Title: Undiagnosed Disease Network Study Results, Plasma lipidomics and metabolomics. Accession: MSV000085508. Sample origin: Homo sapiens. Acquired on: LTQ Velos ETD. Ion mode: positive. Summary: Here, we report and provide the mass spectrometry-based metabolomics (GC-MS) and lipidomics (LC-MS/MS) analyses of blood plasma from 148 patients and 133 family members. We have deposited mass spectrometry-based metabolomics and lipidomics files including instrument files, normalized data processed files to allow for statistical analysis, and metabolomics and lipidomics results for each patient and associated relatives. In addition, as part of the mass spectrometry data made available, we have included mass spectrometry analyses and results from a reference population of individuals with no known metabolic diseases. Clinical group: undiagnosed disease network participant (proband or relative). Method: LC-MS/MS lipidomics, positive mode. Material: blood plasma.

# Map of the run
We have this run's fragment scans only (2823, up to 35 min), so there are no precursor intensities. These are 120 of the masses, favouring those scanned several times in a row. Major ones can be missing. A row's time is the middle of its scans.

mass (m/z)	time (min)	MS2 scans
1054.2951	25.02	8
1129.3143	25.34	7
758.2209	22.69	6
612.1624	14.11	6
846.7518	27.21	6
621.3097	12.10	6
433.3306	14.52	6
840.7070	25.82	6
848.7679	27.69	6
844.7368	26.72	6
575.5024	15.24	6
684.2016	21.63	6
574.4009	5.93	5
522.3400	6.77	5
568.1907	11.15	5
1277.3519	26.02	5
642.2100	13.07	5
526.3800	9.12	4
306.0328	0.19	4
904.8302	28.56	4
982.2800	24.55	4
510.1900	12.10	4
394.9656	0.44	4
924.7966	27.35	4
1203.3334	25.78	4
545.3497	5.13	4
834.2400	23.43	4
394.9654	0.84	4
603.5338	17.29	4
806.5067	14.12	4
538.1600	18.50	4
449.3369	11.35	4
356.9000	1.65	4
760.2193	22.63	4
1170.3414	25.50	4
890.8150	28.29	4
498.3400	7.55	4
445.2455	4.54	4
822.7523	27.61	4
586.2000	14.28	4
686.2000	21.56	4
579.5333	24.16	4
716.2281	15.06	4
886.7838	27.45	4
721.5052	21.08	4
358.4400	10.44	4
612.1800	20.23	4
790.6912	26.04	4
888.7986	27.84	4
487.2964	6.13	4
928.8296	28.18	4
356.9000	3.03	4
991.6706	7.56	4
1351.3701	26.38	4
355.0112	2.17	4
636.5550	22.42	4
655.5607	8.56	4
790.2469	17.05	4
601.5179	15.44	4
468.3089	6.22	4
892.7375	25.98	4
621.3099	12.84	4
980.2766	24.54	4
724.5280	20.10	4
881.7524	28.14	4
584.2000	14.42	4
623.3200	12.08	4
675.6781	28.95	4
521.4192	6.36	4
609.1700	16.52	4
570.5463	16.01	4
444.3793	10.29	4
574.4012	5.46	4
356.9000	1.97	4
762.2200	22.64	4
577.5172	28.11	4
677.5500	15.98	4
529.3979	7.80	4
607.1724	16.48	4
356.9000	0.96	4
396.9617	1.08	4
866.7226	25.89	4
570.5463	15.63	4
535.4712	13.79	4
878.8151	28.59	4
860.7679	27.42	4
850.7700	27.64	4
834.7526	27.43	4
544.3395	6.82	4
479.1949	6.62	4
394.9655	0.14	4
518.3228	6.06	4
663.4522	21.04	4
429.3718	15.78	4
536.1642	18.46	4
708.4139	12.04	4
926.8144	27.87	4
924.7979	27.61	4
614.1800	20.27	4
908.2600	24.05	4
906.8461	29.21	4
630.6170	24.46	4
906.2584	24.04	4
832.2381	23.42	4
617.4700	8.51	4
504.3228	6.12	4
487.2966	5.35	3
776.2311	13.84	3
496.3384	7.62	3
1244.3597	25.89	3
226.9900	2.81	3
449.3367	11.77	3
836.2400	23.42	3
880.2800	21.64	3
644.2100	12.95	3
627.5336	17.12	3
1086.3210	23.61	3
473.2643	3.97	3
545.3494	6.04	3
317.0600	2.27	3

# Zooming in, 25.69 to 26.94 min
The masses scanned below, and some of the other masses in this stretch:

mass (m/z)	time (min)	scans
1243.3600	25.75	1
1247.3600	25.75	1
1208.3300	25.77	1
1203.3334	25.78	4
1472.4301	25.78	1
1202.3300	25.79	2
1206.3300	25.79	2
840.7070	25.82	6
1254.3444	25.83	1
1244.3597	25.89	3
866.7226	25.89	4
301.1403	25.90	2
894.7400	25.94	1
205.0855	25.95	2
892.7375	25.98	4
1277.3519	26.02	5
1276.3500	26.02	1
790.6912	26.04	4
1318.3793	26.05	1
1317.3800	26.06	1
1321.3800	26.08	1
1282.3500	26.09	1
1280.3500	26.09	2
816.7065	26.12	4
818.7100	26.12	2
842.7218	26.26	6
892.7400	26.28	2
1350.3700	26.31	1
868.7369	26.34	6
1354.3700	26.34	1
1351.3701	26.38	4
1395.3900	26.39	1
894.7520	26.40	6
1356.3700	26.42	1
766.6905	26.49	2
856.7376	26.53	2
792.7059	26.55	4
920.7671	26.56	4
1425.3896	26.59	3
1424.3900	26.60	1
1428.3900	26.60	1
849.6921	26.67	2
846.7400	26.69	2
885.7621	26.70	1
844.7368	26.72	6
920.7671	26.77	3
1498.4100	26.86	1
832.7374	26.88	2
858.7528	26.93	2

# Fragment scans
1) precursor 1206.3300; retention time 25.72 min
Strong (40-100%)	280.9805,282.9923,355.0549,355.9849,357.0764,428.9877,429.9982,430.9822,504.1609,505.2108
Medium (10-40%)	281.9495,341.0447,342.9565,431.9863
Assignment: Reads as siloxane background ion. A better scan would help confirm this.

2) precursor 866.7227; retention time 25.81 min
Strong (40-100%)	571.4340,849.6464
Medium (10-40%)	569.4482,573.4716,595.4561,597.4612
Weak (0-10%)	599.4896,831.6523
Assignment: Composition C55H96NO6+; not identified further. Some main peaks are unassigned, so the spectrum may be mixed.

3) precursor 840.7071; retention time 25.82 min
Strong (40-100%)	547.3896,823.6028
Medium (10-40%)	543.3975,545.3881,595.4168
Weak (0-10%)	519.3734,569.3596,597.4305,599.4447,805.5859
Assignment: Composition C53H94NO6+; not identified further. A better scan would help confirm this. Some main peaks are unassigned, so the spectrum may be mixed.

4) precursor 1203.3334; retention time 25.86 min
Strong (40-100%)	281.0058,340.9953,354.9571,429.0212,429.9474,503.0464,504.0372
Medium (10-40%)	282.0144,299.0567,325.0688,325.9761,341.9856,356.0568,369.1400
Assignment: Reads as siloxane background ion. A better scan would help confirm this.

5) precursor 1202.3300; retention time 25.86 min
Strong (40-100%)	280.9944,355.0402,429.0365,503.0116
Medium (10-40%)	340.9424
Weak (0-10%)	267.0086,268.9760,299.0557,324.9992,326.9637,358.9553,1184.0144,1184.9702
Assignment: Reads as siloxane background ion. A better scan would help confirm this.

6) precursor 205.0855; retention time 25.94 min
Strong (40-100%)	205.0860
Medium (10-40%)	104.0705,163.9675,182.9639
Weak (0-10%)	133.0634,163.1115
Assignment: Composition C12H13O3+; not identified further. A better scan would help confirm this.

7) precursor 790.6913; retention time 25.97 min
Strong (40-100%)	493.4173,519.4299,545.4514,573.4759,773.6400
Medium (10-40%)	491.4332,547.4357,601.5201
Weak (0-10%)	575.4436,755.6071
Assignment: Composition C49H92NO6+; not identified further.

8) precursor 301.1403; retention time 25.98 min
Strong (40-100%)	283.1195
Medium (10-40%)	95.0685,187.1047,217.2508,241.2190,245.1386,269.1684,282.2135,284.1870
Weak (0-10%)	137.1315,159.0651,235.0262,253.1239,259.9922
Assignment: Best ion formula, uncertain: C16H22NaO4+. A better scan would help confirm this. Some main peaks are unassigned, so the spectrum may be mixed.

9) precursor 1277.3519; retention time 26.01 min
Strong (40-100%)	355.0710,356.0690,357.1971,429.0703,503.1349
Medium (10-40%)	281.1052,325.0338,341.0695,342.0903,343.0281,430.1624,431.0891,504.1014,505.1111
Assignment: Reads as siloxane background ion. A better scan would help confirm this.

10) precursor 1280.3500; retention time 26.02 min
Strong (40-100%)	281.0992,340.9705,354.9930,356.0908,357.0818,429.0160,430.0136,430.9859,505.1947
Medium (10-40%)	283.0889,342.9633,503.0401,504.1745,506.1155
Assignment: Reads as siloxane background ion. A better scan would help confirm this.

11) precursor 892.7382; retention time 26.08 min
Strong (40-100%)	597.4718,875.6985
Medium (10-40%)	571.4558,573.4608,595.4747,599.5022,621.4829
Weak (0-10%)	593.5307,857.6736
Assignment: Composition C57H98NO6+; not identified further.

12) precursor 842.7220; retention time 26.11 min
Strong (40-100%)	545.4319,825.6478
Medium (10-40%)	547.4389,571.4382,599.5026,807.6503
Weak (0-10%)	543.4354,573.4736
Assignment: Best ion formula, uncertain: C53H96NO6+. Some main peaks are unassigned, so the spectrum may be mixed.

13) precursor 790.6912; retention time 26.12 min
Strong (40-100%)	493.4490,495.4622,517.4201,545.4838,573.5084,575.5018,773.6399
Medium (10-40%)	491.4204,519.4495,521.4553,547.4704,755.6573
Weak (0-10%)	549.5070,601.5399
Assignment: Composition C49H92NO6+; not identified further. Likely class: Glycerolipids.
Peak assignments:
- 755.6573 C49H87O5+
- 601.5399 C36H73O6+
- 575.5018 C37H67O4+
- 573.5084 C34H69O6+
- 547.4704 C35H63O4+
- 521.4553 C33H61O4+

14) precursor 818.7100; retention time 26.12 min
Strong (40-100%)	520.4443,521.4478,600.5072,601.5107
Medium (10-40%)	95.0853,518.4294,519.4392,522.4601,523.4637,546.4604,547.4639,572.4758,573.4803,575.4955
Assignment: Best ion formula, uncertain: C51H94NO6+. The selected precursor is its M+2 isotope peak.

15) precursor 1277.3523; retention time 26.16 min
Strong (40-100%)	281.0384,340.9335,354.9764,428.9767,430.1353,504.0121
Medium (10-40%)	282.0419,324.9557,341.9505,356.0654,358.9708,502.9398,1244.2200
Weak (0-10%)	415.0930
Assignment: Reads as siloxane background ion. A better scan would help confirm this.

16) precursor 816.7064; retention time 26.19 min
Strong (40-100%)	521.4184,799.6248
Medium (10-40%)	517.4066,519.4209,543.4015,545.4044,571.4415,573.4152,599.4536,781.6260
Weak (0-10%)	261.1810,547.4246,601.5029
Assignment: Best ion formula, uncertain: C51H94NO6+. Some main peaks are unassigned, so the spectrum may be mixed.

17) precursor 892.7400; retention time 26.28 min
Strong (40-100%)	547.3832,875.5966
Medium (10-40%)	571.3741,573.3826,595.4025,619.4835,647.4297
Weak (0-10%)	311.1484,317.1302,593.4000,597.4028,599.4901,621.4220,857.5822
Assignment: Composition C57H98NO6+; not identified further. A better scan would help confirm this.

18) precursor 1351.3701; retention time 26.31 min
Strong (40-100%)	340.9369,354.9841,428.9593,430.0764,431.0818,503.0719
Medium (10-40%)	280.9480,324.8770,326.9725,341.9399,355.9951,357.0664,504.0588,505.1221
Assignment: Reads as siloxane background ion. A better scan would help confirm this.

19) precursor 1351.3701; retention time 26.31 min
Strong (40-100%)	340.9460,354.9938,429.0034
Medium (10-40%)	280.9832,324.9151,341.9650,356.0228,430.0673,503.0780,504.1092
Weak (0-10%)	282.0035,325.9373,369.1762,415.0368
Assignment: Reads as siloxane background ion. A better scan would help confirm this.

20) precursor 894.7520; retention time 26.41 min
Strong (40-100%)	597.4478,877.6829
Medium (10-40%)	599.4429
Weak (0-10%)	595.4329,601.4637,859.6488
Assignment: Best ion formula, uncertain: C57H100NO6+. Some main peaks are unassigned, so the spectrum may be mixed.

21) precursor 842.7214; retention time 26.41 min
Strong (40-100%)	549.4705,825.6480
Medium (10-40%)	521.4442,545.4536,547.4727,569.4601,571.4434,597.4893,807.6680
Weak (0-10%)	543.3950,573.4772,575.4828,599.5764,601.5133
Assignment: Composition C53H96NO6+; not identified further.

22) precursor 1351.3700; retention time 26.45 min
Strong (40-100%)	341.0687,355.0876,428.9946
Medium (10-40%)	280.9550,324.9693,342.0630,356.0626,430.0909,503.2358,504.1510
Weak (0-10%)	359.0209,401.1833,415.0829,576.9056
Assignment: Reads as siloxane background ion. A better scan would help confirm this.

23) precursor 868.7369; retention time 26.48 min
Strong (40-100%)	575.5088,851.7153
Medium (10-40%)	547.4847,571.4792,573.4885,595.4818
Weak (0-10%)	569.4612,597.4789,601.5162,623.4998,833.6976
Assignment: Composition C55H98NO6+; not identified further. Likely class: Glycerolipids.
Peak assignments:
- 851.7153 C55H95O6+
- 833.6976 C55H93O5+
- 601.5162 C39H69O4+
- 595.4818 C35H65NO6+•
- 573.4885 C37H65O4+
- 547.4847 C39H63O+

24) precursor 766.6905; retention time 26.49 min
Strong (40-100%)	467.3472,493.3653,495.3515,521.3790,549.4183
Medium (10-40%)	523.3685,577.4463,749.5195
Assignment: Best ion formula, uncertain: C47H92NO6+. Some main peaks are unassigned, so the spectrum may be mixed.

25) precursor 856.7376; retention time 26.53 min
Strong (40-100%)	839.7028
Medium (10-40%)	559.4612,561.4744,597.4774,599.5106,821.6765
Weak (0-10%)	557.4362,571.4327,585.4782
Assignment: Composition C54H98NO6+; not identified further.
Peak assignments:
- 597.4774 C38H63NO4+•
- 561.4744 C35H63NO4+•
- 559.4612 C35H61NO4+•

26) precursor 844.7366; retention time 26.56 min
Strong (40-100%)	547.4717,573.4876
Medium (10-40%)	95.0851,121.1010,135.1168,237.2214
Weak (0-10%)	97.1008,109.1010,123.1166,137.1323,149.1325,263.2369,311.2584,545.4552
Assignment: Level 3: TG 50:4 | C53H94O6 | [M+NH4]+. Only the total of carbons and double bonds is known.
Peak assignments:
- 573.4876 C37H65O4+
- 547.4717 C35H63O4+
- 545.4552 C35H61O4+
- 311.2584 C19H35O3+
- 263.2369 C18H31O+
- 237.2214 C16H29O+
- 149.1325 C11H17+
- 137.1323 C10H17+
- 135.1168 C10H15+
- 123.1166 C9H15+
- 121.1010 C9H13+
- 109.1010 C8H13+
- 97.1008 C7H13+
- 95.0851 C7H11+

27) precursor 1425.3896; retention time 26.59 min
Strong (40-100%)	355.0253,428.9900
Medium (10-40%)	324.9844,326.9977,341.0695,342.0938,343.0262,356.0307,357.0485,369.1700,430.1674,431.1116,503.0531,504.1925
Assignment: Reads as siloxane background ion. A better scan would help confirm this.

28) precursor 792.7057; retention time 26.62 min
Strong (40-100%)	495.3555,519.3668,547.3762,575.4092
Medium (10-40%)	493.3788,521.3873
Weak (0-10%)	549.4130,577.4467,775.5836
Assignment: Best ion formula, uncertain: C49H94NO6+. Some main peaks are unassigned, so the spectrum may be mixed.

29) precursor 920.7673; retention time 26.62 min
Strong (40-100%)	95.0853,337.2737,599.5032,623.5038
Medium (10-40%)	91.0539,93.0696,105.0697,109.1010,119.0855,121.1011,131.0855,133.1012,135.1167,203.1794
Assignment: Lipid: TG 56:8 (C59H98O6, [M+NH4]+).
Peak assignments:
- 623.5038 C41H67O4+
- 599.5032 C39H67O4+
- 337.2737 C21H37O3+
- 203.1794 C15H23+
- 135.1167 C10H15+
- 133.1012 C10H13+
- 131.0855 C10H11+
- 121.1011 C9H13+
- 119.0855 C9H11+
- 109.1010 C8H13+
- 105.0697 C8H9+
- 95.0853 C7H11+
- 93.0696 C7H9+
- 91.0539 C7H7+

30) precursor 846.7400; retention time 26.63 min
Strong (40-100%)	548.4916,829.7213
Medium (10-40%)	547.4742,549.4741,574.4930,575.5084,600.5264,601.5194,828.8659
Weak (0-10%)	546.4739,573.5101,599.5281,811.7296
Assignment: Best ion formula, uncertain: C53H98NO6+. The selected precursor is its M+2 isotope peak.

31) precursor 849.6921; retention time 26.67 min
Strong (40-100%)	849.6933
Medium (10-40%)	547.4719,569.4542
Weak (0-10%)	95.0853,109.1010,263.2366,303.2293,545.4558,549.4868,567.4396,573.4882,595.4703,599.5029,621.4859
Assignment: Elutes with scan 26, and together they fit one molecule, C53H94O6, as [M+NH4]+ there and [M+Na]+ here. The ion is then C53H94NaO6+.
Peak assignments:
- 849.6933 C53H94NaO6+ (precursor)
- 621.4859 C39H66NaO4+
- 573.4882 C37H65O4+
- 303.2293 C18H32NaO2+
- 263.2366 C18H31O+
- 109.1010 C8H13+
- 95.0853 C7H11+

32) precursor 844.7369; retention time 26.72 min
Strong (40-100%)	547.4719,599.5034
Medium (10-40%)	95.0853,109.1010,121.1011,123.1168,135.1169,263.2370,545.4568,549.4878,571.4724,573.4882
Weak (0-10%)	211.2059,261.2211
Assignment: [M+NH4]+ of TG 50:4, C53H94O6 (rule-based lipid annotation).
Peak assignments:
- 599.5034 C39H67O4+
- 573.4882 C37H65O4+
- 571.4724 C37H63O4+
- 549.4878 C35H65O4+
- 547.4719 C35H63O4+
- 545.4568 C35H61O4+
- 263.2370 C18H31O+
- 261.2211 C18H29O+
- 211.2059 C14H27O+
- 135.1169 C10H15+
- 123.1168 C9H15+
- 121.1011 C9H13+
- 109.1010 C8H13+
- 95.0853 C7H11+

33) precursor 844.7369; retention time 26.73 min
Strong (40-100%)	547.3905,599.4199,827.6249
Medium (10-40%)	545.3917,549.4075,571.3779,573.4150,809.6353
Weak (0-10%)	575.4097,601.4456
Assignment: Best ion formula, uncertain: C53H98NO6+. A better scan would help confirm this. Some main peaks are unassigned, so the spectrum may be mixed.

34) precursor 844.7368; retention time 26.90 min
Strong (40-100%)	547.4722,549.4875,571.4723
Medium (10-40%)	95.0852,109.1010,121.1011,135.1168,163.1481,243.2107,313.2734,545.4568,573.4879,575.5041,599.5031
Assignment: [M+NH4]+ of TG 50:4, C53H94O6 (rule-based lipid annotation).
Peak assignments:
- 599.5031 C39H67O4+
- 575.5041 C37H67O4+
- 573.4879 C37H65O4+
- 571.4723 C37H63O4+
- 549.4875 C35H65O4+
- 547.4722 C35H63O4+
- 545.4568 C35H61O4+
- 313.2734 C19H37O3+
- 243.2107 C18H27+
- 163.1481 C12H19+
- 135.1168 C10H15+
- 121.1011 C9H13+
- 109.1010 C8H13+
- 95.0852 C7H11+

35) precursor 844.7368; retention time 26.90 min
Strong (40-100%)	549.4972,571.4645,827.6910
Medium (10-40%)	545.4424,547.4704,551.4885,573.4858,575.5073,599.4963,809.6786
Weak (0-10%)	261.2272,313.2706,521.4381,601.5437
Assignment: [M+NH4]+ of TG 50:4, C53H94O6 (rule-based lipid annotation).
Peak assignments:
- 573.4858 C37H65O4+
- 547.4704 C35H63O4+
- 545.4424 C34H59NO4+•

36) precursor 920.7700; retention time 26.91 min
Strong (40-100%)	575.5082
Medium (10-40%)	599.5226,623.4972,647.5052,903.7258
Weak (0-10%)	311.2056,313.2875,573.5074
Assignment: Composition C59H102NO6+; not identified further. Likely class: Glycerolipids.
Peak assignments:
- 647.5052 C43H67O4+
- 599.5226 C36H71O6+
- 575.5082 C40H65NO+•
- 573.5074 C34H69O6+
- 313.2875 C23H37+

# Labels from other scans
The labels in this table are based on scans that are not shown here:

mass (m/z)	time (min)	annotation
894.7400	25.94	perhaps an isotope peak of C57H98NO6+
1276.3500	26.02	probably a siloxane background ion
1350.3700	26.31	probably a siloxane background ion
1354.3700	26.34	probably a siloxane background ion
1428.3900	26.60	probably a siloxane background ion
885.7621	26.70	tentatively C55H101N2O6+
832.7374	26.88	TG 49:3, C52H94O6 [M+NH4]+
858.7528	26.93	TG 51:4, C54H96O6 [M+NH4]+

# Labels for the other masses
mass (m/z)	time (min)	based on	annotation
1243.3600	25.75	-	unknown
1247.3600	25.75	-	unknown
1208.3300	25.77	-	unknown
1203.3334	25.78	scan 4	probably a siloxane background ion
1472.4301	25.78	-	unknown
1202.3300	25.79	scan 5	probably a siloxane background ion
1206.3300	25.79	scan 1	probably a siloxane background ion
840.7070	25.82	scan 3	probably C53H94NO6+ (the spectrum may be mixed)
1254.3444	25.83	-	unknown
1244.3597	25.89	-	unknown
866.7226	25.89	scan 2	probably C55H96NO6+ (the spectrum may be mixed)
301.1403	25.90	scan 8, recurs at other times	tentatively C16H22NaO4+ (the spectrum may be mixed) (perhaps background, or a peak's tail)
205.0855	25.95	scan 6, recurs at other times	probably C12H13O3+ (perhaps background, or a peak's tail)
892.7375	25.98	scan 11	probably C57H98NO6+
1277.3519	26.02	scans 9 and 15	probably a siloxane background ion
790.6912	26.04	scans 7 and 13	probably C49H92NO6+
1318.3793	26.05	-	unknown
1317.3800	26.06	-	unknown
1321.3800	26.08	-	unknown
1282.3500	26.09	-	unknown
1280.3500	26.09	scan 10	probably a siloxane background ion
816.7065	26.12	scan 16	tentatively C51H94NO6+ (the spectrum may be mixed)
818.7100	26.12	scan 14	perhaps an isotope peak of C51H94NO6+
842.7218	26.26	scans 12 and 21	tentatively C53H96NO6+ (the spectrum may be mixed)
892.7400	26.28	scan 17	probably C57H98NO6+
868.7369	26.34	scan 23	C55H98NO6+
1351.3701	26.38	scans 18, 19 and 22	probably a siloxane background ion
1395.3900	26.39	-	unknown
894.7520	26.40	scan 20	tentatively C57H100NO6+ (the spectrum may be mixed)
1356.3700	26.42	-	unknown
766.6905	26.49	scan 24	tentatively C47H92NO6+ (the spectrum may be mixed)
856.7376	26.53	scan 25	C54H98NO6+
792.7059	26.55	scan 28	tentatively C49H94NO6+ (the spectrum may be mixed)
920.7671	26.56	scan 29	TG 56:8, C59H98O6 [M+NH4]+
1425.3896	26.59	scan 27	probably a siloxane background ion
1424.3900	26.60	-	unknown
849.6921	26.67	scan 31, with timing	probably [M+Na]+ of the molecule that gives 844.7368 (TG 50:4)
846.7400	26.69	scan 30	perhaps an isotope peak of C53H98NO6+
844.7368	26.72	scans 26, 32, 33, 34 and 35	TG 50:4, C53H94O6 [M+NH4]+
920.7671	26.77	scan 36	C59H102NO6+
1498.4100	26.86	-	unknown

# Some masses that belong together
- At 26.72 min, 2 masses probably come from one molecule, TG 50:4 (C53H94O6): 844.7368 [M+NH4]+ and 849.6921 [M+Na]+.